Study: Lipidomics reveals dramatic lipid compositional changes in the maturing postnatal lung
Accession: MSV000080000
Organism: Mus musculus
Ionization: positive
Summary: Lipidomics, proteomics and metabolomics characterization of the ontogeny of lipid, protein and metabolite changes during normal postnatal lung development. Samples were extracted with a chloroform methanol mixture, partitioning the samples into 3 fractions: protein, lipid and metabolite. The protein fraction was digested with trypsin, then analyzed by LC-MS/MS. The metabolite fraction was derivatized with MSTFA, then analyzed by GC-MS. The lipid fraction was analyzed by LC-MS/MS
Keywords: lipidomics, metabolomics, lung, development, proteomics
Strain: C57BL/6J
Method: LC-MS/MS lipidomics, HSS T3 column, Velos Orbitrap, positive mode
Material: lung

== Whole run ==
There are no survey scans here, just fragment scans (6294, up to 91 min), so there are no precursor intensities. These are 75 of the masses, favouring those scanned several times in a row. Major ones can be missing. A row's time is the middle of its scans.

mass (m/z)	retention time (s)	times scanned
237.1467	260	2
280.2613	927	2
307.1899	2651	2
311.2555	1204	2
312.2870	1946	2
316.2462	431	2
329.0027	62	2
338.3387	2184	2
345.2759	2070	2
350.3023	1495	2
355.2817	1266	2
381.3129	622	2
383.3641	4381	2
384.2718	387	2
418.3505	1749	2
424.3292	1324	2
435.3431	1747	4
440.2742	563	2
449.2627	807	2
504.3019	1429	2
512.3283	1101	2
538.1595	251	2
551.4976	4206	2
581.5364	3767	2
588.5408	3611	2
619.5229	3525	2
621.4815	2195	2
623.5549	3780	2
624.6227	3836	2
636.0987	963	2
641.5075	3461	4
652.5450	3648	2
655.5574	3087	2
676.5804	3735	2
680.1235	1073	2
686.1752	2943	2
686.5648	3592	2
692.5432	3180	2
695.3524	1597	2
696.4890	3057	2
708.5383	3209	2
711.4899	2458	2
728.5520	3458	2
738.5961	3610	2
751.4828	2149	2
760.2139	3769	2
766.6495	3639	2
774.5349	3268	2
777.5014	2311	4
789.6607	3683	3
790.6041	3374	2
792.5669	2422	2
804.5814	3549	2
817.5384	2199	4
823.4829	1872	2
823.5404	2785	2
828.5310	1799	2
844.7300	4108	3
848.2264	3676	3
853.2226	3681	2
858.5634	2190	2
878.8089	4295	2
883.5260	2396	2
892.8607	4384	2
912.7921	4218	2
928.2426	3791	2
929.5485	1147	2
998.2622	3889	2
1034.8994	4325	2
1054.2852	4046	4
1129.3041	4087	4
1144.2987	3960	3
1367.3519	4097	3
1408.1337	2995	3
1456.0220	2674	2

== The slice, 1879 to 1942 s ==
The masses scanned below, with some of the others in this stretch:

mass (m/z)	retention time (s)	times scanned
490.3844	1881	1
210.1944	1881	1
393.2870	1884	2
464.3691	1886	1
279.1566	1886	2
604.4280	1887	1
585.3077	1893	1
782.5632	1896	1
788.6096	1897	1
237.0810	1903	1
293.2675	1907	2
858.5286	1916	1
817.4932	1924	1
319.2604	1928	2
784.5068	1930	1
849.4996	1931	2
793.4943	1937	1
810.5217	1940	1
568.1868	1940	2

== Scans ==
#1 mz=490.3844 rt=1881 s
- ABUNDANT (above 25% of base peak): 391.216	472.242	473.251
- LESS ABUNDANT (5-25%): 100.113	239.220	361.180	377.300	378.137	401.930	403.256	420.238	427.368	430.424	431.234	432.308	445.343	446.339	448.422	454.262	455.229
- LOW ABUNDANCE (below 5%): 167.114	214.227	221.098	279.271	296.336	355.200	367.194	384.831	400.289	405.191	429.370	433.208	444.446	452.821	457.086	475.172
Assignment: Ion formula probably C30H52NO4+. Much of the strong signal is not assigned to this ion.

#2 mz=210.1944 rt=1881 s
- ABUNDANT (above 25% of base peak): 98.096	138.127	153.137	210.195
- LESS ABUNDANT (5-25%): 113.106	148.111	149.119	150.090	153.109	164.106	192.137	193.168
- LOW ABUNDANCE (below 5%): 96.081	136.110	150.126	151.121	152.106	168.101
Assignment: C12H24N3+; most likely C12H23N3 as [M+H]+. No structure assigned. (p = 0.85).
Peak formulas, by exact mass: 96.081 C6H10N+; 98.096 C6H12N+; 113.106 C6H13N2+ (loss of C6H11N); 138.127 C9H16N+ (loss of C3H8N2); 149.119 C10H15N+•; 153.137 C9H17N2+ (loss of C3H7N); 193.168 C12H21N2+ (loss of NH3); 210.195 C12H24N3+ (precursor)

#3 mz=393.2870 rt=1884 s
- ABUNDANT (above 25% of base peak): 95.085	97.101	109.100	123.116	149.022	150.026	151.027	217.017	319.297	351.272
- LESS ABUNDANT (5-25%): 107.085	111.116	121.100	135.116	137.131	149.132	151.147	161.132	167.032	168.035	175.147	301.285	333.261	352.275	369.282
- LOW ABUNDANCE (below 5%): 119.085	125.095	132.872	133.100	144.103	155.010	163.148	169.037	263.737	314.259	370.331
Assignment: By mass alone: 151.147 C11H19+, 137.131 C10H17+, 135.116 C10H15+, 123.116 C9H15+, 121.100 C9H13+, 111.116 C8H15+, 109.100 C8H13+, 107.085 C8H11+, 97.101 C7H13+, 95.085 C7H11+.

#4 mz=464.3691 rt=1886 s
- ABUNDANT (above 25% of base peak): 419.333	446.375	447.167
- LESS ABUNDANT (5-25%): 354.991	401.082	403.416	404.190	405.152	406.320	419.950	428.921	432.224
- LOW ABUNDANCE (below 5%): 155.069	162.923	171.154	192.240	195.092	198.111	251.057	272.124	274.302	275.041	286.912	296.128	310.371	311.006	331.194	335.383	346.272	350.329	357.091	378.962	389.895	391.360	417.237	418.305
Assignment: Ion formula probably C28H50NO4+. A better scan would help confirm this. Much of the strong signal is not assigned to this ion.

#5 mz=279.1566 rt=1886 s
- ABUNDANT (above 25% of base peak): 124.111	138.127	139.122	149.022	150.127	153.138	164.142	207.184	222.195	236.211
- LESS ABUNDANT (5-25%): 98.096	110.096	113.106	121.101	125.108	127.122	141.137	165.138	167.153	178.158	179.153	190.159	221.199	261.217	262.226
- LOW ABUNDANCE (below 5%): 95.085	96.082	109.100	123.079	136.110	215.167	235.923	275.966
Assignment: Ion formula probably C16H23O4+. Much of the strong signal is not assigned to this ion.

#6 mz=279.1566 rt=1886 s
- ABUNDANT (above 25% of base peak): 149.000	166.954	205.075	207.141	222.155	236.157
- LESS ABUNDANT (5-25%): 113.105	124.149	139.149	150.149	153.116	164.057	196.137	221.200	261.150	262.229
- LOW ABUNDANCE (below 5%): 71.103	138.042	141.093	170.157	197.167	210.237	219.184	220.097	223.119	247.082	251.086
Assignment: Ion formula probably C16H23O4+. Much of the strong signal is not assigned to this ion.

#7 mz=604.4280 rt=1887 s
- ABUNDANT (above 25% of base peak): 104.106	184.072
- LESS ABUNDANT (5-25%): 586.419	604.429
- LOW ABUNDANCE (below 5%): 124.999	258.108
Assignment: [M+H]+ of LPC 24:2, C32H62NO7P (rule-based lipid annotation). Double-bond position and branching are not determined.
Peak formulas, by exact mass: 104.106 C5H14NO+; 184.072 C5H15NO4P+; 586.419 C32H61NO6P+ (loss of H2O); 604.429 C32H63NO7P+ (precursor)

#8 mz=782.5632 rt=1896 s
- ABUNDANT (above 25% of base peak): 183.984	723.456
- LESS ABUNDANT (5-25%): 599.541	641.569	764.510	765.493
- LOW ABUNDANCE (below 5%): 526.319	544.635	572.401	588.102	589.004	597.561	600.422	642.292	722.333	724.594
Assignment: Ion formula probably C44H81NO8P+. Much of the strong signal is not assigned to this ion.

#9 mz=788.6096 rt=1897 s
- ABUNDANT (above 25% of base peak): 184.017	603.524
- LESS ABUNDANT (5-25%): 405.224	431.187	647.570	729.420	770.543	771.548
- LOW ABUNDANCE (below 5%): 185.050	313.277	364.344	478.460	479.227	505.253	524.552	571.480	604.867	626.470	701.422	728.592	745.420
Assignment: Ion formula probably C44H87NO8P+.

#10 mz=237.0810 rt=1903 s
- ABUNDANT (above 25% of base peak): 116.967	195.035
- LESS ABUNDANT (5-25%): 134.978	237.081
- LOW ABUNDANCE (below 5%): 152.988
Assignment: Reads as inorganic or metal-containing ion. (p = 0.93)

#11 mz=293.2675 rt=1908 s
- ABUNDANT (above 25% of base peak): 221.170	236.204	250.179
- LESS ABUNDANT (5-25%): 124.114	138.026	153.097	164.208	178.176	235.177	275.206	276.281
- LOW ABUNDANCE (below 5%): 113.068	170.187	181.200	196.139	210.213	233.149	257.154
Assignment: The ion is C17H33N4+. A better scan would help confirm this. Much of the strong signal is not assigned to this ion.

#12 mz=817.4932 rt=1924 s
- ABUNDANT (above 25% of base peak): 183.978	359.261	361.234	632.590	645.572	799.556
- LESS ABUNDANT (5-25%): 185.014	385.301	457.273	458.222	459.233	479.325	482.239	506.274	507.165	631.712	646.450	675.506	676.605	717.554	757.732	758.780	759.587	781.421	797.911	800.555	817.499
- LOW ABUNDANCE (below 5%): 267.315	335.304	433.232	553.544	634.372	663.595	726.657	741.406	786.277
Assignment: Ion formula probably C46H74O10P+. Much of the strong signal is not assigned to this ion.

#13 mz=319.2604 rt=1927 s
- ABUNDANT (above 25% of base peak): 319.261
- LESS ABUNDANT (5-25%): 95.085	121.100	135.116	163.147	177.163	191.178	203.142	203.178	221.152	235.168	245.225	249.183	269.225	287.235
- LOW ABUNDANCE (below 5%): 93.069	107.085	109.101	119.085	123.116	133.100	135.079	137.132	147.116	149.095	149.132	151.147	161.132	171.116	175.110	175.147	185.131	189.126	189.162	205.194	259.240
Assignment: FA 20:4 methyl ester, C21H34O2, [M+H]+ (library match). Double-bond position and branching are not determined. Belongs to fatty acid ester.
Peak formulas, by exact mass: 93.069 C7H9+; 95.085 C7H11+; 107.085 C8H11+; 109.101 C8H13+; 119.085 C9H11+; 121.100 C9H13+; 123.116 C9H15+; 133.100 C10H13+; 135.079 C9H11O+; 135.116 C10H15+; 137.132 C10H17+; 147.116 C11H15+; 149.095 C10H13O+; 149.132 C11H17+; 151.147 C11H19+; 161.132 C12H17+; 163.147 C12H19+; 171.116 C13H15+; 175.110 C12H15O+; 175.147 C13H19+; 177.163 C13H21+; 189.126 C13H17O+; 189.162 C14H21+; 191.178 C14H23+; 203.142 C14H19O+; 203.178 C15H23+; 205.194 C15H25+; 221.152 C14H21O2+ (loss of C7H14); 235.168 C15H23O2+ (loss of C6H12); 245.225 C18H29+ (loss of C3H6O2); 249.183 C16H25O2+ (loss of C5H10); 259.240 C19H31+ (loss of C2H4O2); 269.225 C20H29+; 287.235 C20H31O+ (loss of CH4O); 319.261 C21H35O2+ (precursor)

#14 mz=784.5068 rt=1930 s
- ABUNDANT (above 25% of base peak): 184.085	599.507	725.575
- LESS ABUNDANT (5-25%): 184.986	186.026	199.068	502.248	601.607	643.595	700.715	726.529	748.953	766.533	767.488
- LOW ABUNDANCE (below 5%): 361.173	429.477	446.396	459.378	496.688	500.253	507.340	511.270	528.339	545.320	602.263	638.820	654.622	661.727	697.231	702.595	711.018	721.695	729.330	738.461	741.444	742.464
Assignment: C42H75NO10P+; most likely C42H74NO10P as [M+H]+. No structure assigned. (p = 0.74) Likely class: Glycerophospholipids.

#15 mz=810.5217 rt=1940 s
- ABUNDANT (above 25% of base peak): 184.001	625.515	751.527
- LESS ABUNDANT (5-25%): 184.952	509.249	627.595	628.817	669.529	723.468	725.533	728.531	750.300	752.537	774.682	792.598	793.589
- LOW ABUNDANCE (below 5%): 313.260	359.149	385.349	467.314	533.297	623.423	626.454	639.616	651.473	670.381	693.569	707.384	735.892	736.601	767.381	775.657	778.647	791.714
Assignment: PS 38:5, C44H76NO10P, [M+H]+; phosphatidylserine by its class-specific fragments.
Peak formulas, by exact mass: 509.249 C23H42O10P+; 669.529 C42H71NO5+•

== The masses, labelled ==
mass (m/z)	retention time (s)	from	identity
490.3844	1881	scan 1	tentatively C30H52NO4+ (the spectrum may be mixed)
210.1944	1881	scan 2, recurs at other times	probably C12H23N3 [M+H]+ (perhaps background, or a peak's tail)
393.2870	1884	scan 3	unassigned
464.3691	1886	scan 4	tentatively C28H50NO4+ (the spectrum may be mixed)
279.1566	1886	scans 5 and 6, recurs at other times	tentatively C16H23O4+ (the spectrum may be mixed) (perhaps background, or a peak's tail)
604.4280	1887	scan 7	LPC 24:2, C32H62NO7P [M+H]+
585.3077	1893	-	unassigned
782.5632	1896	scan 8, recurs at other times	tentatively C44H81NO8P+ (the spectrum may be mixed) (perhaps background, or a peak's tail)
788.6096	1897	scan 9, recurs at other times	tentatively C44H87NO8P+ (perhaps background, or a peak's tail)
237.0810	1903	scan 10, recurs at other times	probably an inorganic or metal-containing ion (perhaps background, or a peak's tail)
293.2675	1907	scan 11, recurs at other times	probably C17H33N4+ (the spectrum may be mixed) (perhaps background, or a peak's tail)
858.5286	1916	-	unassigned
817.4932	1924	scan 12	tentatively C46H74O10P+ (the spectrum may be mixed)
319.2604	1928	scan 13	putatively FA 20:4 methyl ester, C21H34O2 [M+H]+
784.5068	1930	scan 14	probably C42H74NO10P [M+H]+
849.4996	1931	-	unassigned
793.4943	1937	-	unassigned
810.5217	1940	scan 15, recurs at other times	PS 38:5, C44H76NO10P [M+H]+ (perhaps background, or a peak's tail)
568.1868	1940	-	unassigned